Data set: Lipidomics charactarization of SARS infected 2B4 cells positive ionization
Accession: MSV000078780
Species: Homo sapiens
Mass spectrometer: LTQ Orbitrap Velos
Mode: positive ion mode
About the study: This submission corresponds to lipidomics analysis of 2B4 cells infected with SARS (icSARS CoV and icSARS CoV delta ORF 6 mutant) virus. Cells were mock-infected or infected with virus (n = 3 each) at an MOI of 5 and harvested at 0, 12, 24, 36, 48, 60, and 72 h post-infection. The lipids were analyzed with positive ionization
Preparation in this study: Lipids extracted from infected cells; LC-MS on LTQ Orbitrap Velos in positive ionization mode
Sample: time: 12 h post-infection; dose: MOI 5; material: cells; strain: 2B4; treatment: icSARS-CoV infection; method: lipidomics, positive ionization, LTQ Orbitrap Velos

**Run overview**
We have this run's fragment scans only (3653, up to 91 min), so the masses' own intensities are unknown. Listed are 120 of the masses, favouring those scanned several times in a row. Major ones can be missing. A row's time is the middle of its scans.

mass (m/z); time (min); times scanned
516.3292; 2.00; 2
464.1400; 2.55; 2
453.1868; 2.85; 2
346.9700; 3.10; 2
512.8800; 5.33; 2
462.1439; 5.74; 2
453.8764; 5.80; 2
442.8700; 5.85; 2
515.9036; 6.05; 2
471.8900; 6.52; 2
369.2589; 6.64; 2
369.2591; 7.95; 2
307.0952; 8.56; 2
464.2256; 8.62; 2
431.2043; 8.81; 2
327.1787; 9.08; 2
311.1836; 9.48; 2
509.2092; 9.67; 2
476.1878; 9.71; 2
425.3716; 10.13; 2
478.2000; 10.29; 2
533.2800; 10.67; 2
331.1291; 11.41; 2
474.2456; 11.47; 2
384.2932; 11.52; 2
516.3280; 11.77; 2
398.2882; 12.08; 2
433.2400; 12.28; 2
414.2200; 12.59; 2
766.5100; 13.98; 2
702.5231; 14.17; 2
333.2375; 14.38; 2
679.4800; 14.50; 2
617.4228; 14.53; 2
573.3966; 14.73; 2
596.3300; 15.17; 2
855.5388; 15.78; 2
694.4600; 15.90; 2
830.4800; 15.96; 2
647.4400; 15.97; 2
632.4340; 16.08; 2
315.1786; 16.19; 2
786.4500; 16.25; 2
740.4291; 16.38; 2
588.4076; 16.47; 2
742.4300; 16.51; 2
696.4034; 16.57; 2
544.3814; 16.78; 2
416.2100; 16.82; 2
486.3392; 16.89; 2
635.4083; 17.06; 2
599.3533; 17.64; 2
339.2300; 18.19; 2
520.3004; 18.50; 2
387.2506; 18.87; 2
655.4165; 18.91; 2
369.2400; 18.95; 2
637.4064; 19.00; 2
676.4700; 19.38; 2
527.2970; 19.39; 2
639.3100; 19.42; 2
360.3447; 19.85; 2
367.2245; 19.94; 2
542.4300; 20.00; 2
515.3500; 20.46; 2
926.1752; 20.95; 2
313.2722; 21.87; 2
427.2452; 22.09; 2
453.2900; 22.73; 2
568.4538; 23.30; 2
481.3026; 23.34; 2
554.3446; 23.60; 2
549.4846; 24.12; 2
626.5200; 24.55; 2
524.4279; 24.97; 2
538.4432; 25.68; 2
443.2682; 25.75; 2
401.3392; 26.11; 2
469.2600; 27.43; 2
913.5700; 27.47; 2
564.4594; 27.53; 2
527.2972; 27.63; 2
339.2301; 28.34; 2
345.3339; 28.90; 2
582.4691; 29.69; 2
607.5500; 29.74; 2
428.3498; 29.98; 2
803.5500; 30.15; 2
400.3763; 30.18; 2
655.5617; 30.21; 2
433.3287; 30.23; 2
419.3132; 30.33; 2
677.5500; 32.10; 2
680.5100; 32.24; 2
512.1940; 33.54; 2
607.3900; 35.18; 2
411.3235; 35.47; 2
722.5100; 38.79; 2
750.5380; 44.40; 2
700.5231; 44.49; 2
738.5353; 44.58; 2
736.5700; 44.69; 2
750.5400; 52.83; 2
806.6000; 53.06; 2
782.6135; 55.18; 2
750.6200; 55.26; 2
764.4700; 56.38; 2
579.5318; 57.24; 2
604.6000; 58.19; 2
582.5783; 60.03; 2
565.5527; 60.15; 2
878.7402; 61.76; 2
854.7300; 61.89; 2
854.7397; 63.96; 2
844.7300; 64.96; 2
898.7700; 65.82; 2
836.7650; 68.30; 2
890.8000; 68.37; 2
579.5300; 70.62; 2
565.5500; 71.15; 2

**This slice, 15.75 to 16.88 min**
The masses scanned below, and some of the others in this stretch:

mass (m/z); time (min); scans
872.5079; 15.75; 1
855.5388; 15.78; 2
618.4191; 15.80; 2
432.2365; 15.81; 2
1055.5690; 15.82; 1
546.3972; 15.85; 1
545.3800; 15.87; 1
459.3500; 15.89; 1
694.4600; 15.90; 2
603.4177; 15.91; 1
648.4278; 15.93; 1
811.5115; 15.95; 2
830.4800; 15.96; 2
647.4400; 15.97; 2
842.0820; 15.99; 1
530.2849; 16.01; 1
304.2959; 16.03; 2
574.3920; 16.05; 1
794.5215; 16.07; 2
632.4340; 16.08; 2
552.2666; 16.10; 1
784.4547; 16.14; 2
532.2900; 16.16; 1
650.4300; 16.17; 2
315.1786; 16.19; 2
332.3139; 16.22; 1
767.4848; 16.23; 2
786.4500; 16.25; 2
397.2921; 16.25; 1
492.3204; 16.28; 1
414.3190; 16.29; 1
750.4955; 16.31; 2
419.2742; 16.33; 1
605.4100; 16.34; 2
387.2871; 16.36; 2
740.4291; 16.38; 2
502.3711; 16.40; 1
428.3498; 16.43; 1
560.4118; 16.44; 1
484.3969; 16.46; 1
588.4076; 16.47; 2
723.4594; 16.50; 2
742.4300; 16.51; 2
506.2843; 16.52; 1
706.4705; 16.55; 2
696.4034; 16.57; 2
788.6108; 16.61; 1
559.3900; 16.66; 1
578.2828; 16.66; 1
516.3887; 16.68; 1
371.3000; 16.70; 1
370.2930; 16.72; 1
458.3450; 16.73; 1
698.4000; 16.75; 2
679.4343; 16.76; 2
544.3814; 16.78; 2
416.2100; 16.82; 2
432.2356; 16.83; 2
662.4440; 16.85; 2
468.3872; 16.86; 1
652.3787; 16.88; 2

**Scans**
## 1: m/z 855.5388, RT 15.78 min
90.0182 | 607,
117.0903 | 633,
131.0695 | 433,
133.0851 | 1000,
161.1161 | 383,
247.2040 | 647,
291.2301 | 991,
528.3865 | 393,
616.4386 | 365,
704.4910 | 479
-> Small ions: 133.0851 C6H13O3+, 131.0695 C6H11O3+, 117.0903 C6H13O2+. Commonly read as 133.0851 (polyethylene glycol unit), though other structures fit.

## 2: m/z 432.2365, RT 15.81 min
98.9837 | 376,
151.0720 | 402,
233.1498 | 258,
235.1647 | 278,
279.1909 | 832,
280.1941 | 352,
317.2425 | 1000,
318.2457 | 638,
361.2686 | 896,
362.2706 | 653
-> Ion formula probably C24H34NO6+. This scan alone may not settle the call. Much of the strong signal is not assigned to this ion.

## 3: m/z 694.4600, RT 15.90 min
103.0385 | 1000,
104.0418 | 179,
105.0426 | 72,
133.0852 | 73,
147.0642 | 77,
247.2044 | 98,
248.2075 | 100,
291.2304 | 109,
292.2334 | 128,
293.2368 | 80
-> Small ions: 133.0852 C6H13O3+, 103.0385 C4H7O3+.

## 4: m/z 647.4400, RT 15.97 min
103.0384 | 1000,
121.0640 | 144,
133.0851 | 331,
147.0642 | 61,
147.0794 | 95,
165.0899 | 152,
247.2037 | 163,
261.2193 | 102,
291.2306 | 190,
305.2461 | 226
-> Small ions: 133.0851 C6H13O3+, 121.0640 C8H9O+, 103.0384 C4H7O3+. Commonly read as 133.0851 (polyethylene glycol unit), though other structures fit. Formula candidates: C38H64O6P+ 0.39.

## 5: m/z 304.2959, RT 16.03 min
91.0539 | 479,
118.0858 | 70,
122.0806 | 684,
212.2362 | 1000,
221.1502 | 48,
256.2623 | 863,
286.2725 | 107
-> Small ions: 118.0858 C5H12NO2+, 91.0539 C7H7+. Commonly read as 91.0539 (benzyl or tropylium), though other structures fit.

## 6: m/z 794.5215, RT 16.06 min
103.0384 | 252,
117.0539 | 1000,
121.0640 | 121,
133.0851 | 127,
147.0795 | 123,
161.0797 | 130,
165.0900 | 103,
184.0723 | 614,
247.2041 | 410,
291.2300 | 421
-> Small ions: 133.0851 C6H13O3+, 121.0640 C8H9O+, 117.0539 C5H9O3+, 103.0384 C4H7O3+.

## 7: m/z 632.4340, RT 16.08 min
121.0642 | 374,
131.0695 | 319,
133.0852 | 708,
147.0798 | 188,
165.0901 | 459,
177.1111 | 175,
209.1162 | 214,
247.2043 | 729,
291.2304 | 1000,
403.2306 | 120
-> Likely formula C33H58O10 ([M+NH4]+, ion C33H62NO10+).
Peaks: 121.0642 = C8H9O+ | 131.0695 = C6H11O3+ | 133.0852 = C6H13O3+ | 147.0798 = C10H11O+ | 165.0901 = C10H13O2+ | 177.1111 = C8H17O4+ | 209.1162 = C12H17O3+ | 247.2043 = C17H27O+ | 291.2304 = C19H31O2+ | 403.2306 = C20H35O8+
Structure candidates for C33H58O10 [M+NH4]+, most likely first: CCCCCCCCCc1ccc(OCCOCCOCCOCCOCCOCCOCCOCCC(=O)OC)cc1 (0.48) | CCCCCCCCCc1ccc(OCCOCCOCCOCCOCCOCCOCCOCCOCC=O)cc1 (0.07) | CCCCCCCCCc1ccc(OCCOCCOCCOCCOCCOCCOCCOCCOC(C)=O)cc1 (0.04) | not listed (0.41)

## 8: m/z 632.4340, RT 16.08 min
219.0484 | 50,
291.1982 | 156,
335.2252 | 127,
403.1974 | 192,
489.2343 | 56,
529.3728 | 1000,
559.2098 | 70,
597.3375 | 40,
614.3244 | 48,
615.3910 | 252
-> Ion formula probably C33H62NO10+. This scan alone may not settle the call.
Peaks: 219.0484 = C8H11O7+

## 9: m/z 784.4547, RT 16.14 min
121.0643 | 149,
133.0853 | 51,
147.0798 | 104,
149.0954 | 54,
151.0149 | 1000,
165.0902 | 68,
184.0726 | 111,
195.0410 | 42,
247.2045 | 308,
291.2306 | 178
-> Small ions: 149.0954 C10H13O+, 133.0853 C6H13O3+, 121.0643 C8H9O+.

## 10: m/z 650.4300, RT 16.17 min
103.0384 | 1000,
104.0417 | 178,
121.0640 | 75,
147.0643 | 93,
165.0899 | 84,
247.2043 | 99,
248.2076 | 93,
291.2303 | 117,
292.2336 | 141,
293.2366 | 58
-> Small ions: 121.0640 C8H9O+, 103.0384 C4H7O3+.

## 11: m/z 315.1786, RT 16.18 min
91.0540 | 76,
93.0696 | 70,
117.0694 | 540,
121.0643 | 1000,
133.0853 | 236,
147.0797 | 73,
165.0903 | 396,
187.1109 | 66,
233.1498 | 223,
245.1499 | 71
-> [M+H]+ of C16H26O6; best candidate, uncertain: 2-[2-[2-[2-(2-phenoxyethoxy)ethoxy]ethoxy]ethoxy]ethanol, OCCOCCOCCOCCOCCOc1ccccc1.
Peaks: 91.0540 = C7H7+ | 93.0696 = C7H9+ | 117.0694 = C9H9+ | 121.0643 = C8H9O+ | 133.0853 = C6H13O3+ | 147.0797 = C10H11O+ | 165.0903 = C10H13O2+ | 187.1109 = C13H15O+
Structure candidates for C16H26O6 [M+H]+, most likely first: 2-[2-[2-[2-(2-phenoxyethoxy)ethoxy]ethoxy]ethoxy]ethanol, OCCOCCOCCOCCOCCOc1ccccc1 (0.63) | not listed (0.37)

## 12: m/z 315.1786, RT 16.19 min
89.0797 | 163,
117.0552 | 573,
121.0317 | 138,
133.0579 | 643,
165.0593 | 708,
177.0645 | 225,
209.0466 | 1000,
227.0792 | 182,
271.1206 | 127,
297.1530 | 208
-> Composition C16H27O6+; not identified further. This scan alone may not settle the call. Much of the strong signal is not assigned to this ion.

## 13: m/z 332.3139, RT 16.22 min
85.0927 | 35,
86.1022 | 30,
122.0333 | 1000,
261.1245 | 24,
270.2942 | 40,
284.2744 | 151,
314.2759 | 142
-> Composition C19H42NO3+; not identified further. This scan alone may not settle the call. Much of the strong signal is not assigned to this ion.

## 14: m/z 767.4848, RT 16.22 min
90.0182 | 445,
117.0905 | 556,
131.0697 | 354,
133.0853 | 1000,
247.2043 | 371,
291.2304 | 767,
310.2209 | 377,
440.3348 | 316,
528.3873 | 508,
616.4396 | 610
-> Small ions: 133.0853 C6H13O3+, 131.0697 C6H11O3+, 117.0905 C6H13O2+. Commonly read as 133.0853 (polyethylene glycol unit), though other structures fit.

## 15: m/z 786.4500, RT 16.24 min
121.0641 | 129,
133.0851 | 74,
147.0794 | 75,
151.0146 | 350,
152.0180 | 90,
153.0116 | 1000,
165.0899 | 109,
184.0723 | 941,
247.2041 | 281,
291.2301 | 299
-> Small ions: 133.0851 C6H13O3+, 121.0641 C8H9O+.

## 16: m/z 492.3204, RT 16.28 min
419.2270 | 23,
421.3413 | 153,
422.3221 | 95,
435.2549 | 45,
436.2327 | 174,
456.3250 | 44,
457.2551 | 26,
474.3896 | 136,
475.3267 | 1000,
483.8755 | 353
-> Ion formula probably C28H47NO4P+. Another ion of the same compound would help confirm this. Much of the strong signal is not assigned to this ion.

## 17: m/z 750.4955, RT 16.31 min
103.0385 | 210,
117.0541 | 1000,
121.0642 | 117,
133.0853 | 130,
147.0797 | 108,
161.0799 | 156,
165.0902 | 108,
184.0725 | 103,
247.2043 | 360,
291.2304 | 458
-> [M+NH4]+ of C38H68O13, probably CCCCCCCCCc1ccc(OCCOCCOCCOCCOCCOCCOCCOCCOCCOCCOCC(=O)OC)cc1.
Peaks: 103.0385 = C4H7O3+ from *COCC(=O)OC | 117.0541 = C5H9O3+ from *CCOCC(=O)OC | 121.0642 = C8H9O+ | 133.0853 = C6H13O3+ | 147.0797 = C10H11O+ | 161.0799 = C7H13O4+ from *CCOCCOCC(=O)OC | 165.0902 = C10H13O2+ | 247.2043 = C17H27O+ from *CCOc1ccc(CCCCCCCCC)cc1 | 291.2304 = C19H31O2+ from *CCOCCOc1ccc(CCCCCCCCC)cc1
Structure candidates for C38H68O13 [M+NH4]+, most likely first: CCCCCCCCCc1ccc(OCCOCCOCCOCCOCCOCCOCCOCCOCCOCCOCC(=O)OC)cc1 (0.72) | CCCCCCCCCc1ccc(OCCOCCOCCOCCOCCOCCOCCOCCOCCOCCOCCC(=O)O)cc1 (0.05) | not listed (0.23)

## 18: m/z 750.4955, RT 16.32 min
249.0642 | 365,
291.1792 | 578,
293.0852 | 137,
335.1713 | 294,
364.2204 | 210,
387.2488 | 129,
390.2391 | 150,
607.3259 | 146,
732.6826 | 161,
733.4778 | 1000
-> Composition C38H72NO13+; not identified further. This scan alone may not settle the call.

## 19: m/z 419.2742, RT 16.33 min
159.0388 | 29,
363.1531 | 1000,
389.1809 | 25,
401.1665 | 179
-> Composition C23H40NaO5+; not identified further. Another ion of the same compound would help confirm this.

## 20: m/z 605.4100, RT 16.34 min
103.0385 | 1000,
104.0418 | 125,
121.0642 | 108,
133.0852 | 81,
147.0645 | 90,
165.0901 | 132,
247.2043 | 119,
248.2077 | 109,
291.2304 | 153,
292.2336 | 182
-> Small ions: 133.0852 C6H13O3+, 121.0642 C8H9O+, 103.0385 C4H7O3+.

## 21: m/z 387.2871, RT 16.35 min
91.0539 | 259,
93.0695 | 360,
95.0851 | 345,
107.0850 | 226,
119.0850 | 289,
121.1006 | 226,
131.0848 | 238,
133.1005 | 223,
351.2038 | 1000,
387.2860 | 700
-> Composition C25H39O3+; not identified further.
Peaks: 91.0539 = C7H7+ | 93.0695 = C7H9+ | 95.0851 = C7H11+ | 107.0850 = C8H11+ | 119.0850 = C9H11+ | 121.1006 = C9H13+ | 131.0848 = C10H11+ | 133.1005 = C10H13+ | 387.2860 = C25H39O3+ precursor

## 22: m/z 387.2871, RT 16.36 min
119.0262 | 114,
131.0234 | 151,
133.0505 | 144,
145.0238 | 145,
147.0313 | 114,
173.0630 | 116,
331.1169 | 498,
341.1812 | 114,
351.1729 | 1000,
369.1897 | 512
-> Composition C25H39O3+; not identified further. This scan alone may not settle the call. Much of the strong signal is not assigned to this ion.

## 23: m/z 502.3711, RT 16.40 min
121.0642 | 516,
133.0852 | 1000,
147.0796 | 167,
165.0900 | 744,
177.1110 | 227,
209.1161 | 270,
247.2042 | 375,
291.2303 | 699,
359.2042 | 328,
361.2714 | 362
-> Tentatively CCCCCCCCCc1ccc(OCCOCCOCCOCCOCCOCCO)cc1 or a related isomer (C27H48O7, [M+NH4]+). Class: Benzene and substituted derivatives.
Peaks: 121.0642 = C8H9O+ | 147.0796 = C10H11O+ | 165.0900 = C10H13O2+ | 209.1161 = C12H17O3+ | 247.2042 = C17H27O+ | 359.2042 = C18H31O7+
Structure candidates for C27H48O7 [M+NH4]+, most likely first: CCCCCCCCCc1ccc(OCCOCCOCCOCCOCCOCCO)cc1 (0.37) | CCCCCCC(C)(C)c1ccc(OCCOCCOCCOCCOCCOCCO)cc1 (0.29) | CCC(C)CCC(CC)c1ccc(OCCOCCOCCOCCOCCOCCO)cc1 (0.04) | not listed (0.30)

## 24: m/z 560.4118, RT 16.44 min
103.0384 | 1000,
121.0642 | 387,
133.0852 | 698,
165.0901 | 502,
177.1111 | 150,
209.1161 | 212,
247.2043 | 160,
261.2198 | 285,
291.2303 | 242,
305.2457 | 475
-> Ion formula probably C30H58NO8+.
Peaks: 103.0384 = C4H7O3+ | 121.0642 = C8H9O+ | 165.0901 = C10H13O2+ | 209.1161 = C12H17O3+ | 247.2043 = C17H27O+ | 261.2198 = C18H29O+ | 291.2303 = C19H31O2+ | 305.2457 = C20H33O2+
Structure candidates for C30H54O8 [M+NH4]+, most likely first: CCCCCCCCCCc1ccc(OCCOCCOCCOCCOCCOCCOCCO)cc1 (in silico) (0.07) | CCCCCCCC(C)(C)c1ccc(OCCOCCOCCOCCOCCOCCOCCO)cc1 (in silico) (0.03) | not listed (0.90)

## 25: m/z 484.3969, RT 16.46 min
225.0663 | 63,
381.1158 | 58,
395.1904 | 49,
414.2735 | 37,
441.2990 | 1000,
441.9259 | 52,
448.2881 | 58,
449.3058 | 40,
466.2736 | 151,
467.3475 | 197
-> Ion formula probably C28H54NO5+. This scan alone may not settle the call. Much of the strong signal is not assigned to this ion.

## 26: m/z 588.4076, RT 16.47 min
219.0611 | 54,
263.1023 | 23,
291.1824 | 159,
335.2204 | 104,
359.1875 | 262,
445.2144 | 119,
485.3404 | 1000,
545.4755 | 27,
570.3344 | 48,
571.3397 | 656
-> Ion formula probably C31H58NO9+. This scan alone may not settle the call. Much of the strong signal is not assigned to this ion.

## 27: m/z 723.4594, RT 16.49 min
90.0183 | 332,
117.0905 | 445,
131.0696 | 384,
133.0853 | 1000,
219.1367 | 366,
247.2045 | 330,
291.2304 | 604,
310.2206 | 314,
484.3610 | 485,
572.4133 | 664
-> Small ions: 133.0853 C6H13O3+, 131.0696 C6H11O3+, 117.0905 C6H13O2+. Commonly read as 133.0853 (polyethylene glycol unit), though other structures fit. Formula candidates: C35H67N2O13+ 0.25.

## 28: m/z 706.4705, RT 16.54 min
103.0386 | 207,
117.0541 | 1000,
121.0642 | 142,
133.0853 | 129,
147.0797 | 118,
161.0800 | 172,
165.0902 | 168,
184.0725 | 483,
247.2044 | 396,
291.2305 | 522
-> Small ions: 133.0853 C6H13O3+, 121.0642 C8H9O+, 117.0541 C5H9O3+, 103.0386 C4H7O3+.

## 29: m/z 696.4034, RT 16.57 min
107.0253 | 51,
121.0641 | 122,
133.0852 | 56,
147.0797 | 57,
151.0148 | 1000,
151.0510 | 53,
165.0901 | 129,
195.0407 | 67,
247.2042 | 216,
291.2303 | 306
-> Small ions: 133.0852 C6H13O3+, 121.0641 C8H9O+. Formula candidates: C33H63NO12P+ 0.35.

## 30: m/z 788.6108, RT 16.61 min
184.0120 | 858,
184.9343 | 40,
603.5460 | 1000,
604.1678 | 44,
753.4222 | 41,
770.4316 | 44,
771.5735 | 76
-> Ion formula probably C44H87NO8P+. Class: Glycerophospholipids.

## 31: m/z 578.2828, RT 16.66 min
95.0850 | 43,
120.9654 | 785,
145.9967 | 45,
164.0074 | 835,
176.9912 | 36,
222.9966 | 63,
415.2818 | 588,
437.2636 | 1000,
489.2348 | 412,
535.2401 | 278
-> Ion formula probably C28H46NNaO8P+.
Peaks: 95.0850 = C7H11+ | 145.9967 = C2H6NNaO3P+ | 164.0074 = C2H8NNaO4P+ | 222.9966 = C4H9NaO7P+ | 415.2818 = C26H39O4+ | 437.2636 = C26H38NaO4+ | 489.2348 = C25H39NaO6P+ | 535.2401 = C26H41NaO8P+

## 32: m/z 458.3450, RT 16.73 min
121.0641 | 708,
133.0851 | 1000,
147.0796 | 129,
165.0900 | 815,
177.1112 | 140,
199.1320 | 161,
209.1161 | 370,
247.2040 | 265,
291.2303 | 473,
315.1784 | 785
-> Tentatively CCCCCCC(C)(C)c1ccc(OCCOCCOCCOCCOCCO)cc1 or a related isomer (C25H44O6, [M+NH4]+). Class: Benzene and substituted derivatives.
Peaks: 121.0641 = C8H9O+ | 147.0796 = C10H11O+ | 165.0900 = C10H13O2+ | 199.1320 = C11H19O3+ | 209.1161 = C12H17O3+ | 247.2040 = C17H27O+ | 315.1784 = C16H27O6+
Structure candidates for C25H44O6 [M+NH4]+, most likely first: CCCCCCC(C)(C)c1ccc(OCCOCCOCCOCCOCCO)cc1 (0.32) | CCCCCCCCCc1ccc(OCCOCCOCCOCCOCCO)cc1 (0.11) | CCCCCC(C)(CC)c1ccc(OCCOCCOCCOCCOCCO)cc1 (0.04) | CCC(C)CCC(CC)c1ccc(OCCOCCOCCOCCOCCO)cc1 (0.04) | not listed (0.49)

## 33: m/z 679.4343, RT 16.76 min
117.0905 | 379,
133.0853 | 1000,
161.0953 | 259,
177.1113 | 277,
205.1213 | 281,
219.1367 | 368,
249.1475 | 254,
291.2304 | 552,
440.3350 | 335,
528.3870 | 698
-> Small ions: 133.0853 C6H13O3+, 117.0905 C6H13O2+. Commonly read as 133.0853 (polyethylene glycol unit), though other structures fit.

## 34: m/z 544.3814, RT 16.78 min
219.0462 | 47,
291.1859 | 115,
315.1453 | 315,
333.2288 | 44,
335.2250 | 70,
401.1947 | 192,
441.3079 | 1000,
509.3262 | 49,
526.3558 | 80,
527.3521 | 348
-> Ion formula probably C29H54NO8+. This scan alone may not settle the call.
Peaks: 441.3079 = C24H43NO6+•

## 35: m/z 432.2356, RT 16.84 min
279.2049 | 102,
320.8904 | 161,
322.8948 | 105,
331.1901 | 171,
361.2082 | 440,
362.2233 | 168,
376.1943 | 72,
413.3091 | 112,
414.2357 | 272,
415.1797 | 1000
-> Ion formula probably C24H34NO6+. This scan alone may not settle the call. Much of the strong signal is not assigned to this ion.

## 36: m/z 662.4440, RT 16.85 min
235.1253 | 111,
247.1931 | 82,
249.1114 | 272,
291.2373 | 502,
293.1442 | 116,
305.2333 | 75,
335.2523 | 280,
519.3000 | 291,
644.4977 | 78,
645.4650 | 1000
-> Composition C34H64NO11+; not identified further. This scan alone may not settle the call. Much of the strong signal is not assigned to this ion.

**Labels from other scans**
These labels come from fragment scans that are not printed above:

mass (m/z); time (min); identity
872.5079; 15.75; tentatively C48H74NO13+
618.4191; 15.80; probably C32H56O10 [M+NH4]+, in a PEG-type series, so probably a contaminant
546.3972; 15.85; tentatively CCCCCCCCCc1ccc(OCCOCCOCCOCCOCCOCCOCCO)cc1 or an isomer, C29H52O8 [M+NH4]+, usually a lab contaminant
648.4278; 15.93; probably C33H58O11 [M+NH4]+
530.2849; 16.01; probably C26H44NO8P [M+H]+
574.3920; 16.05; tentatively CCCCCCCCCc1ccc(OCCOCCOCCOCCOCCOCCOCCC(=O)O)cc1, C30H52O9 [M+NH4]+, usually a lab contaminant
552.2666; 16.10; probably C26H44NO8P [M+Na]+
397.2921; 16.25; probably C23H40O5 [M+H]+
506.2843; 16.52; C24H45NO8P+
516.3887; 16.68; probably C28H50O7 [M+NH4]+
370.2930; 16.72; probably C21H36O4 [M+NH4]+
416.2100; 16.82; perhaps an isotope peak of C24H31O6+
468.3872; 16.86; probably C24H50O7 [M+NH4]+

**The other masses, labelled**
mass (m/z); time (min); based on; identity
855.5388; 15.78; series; probably a PEG-type polymer or detergent, in a series 44.026 Da apart in neutral mass
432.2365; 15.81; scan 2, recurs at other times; tentatively C24H34NO6+ (the spectrum may be mixed) (perhaps background, or a peak's tail)
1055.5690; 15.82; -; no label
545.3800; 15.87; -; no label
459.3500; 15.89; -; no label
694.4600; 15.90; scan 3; no label
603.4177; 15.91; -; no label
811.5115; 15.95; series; probably a PEG-type polymer or detergent, in a series 44.026 Da apart in neutral mass
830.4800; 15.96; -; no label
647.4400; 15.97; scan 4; no label
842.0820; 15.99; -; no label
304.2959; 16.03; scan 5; no label
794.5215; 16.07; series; probably a PEG-type polymer or detergent, in a series 44.026 Da apart in neutral mass
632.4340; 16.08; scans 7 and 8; probably C33H58O10 [M+NH4]+
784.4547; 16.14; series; probably a PEG-type polymer or detergent, in a series 44.026 Da apart in neutral mass
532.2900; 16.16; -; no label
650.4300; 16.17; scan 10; no label
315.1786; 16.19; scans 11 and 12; tentatively 2-[2-[2-[2-(2-phenoxyethoxy)ethoxy]ethoxy]ethoxy]ethanol, C16H26O6 [M+H]+, usually a lab contaminant
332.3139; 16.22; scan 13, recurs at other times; probably C19H42NO3+ (the spectrum may be mixed) (perhaps background, or a peak's tail)
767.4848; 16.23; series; probably a PEG-type polymer or detergent, in a series 44.026 Da apart in neutral mass
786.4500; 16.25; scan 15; no label
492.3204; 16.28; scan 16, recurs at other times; tentatively C28H47NO4P+ (the spectrum may be mixed) (perhaps background, or a peak's tail)
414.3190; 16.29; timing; probably [M+NH4]+ of the molecule that gives 397.2921 (C23H40O5)
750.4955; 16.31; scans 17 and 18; likely CCCCCCCCCc1ccc(OCCOCCOCCOCCOCCOCCOCCOCCOCCOCCOCC(=O)OC)cc1, C38H68O13 [M+NH4]+, usually a lab contaminant
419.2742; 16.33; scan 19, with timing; probably [M+Na]+ of the molecule that gives 397.2921 (C23H40O5)
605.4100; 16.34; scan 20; no label
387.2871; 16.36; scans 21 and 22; C25H39O3+
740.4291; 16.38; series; probably a PEG-type polymer or detergent, in a series 44.026 Da apart in neutral mass
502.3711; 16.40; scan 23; tentatively CCCCCCCCCc1ccc(OCCOCCOCCOCCOCCOCCO)cc1 or an isomer, C27H48O7 [M+NH4]+, usually a lab contaminant
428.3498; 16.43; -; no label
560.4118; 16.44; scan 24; tentatively C30H58NO8+
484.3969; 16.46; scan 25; tentatively C28H54NO5+ (the spectrum may be mixed)
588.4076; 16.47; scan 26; tentatively C31H58NO9+ (the spectrum may be mixed)
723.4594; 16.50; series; probably a PEG-type polymer or detergent, in a series 44.026 Da apart in neutral mass
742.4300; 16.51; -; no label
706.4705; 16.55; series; probably a PEG-type polymer or detergent, in a series 44.026 Da apart in neutral mass
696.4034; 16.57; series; probably a PEG-type polymer or detergent, in a series 44.026 Da apart in neutral mass
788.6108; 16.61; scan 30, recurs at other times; tentatively C44H87NO8P+ (perhaps background, or a peak's tail)
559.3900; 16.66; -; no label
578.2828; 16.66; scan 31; tentatively C28H46NNaO8P+
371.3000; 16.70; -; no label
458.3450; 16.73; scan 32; tentatively CCCCCCC(C)(C)c1ccc(OCCOCCOCCOCCOCCO)cc1 or an isomer, C25H44O6 [M+NH4]+, usually a lab contaminant
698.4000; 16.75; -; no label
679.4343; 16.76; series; probably a PEG-type polymer or detergent, in a series 44.026 Da apart in neutral mass
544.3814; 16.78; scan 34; tentatively C29H54NO8+
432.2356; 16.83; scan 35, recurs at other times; tentatively C24H34NO6+ (the spectrum may be mixed) (perhaps background, or a peak's tail)
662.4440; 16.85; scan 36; probably C34H64NO11+ (the spectrum may be mixed), in a PEG-type series, so probably a contaminant
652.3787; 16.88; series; probably a PEG-type polymer or detergent, in a series 44.026 Da apart in neutral mass

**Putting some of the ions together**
- At 16.25 min, 3 masses probably come from one molecule, C23H40O5: 397.2921 [M+H]+, 419.2742 [M+Na]+ and 414.3190 [M+NH4]+.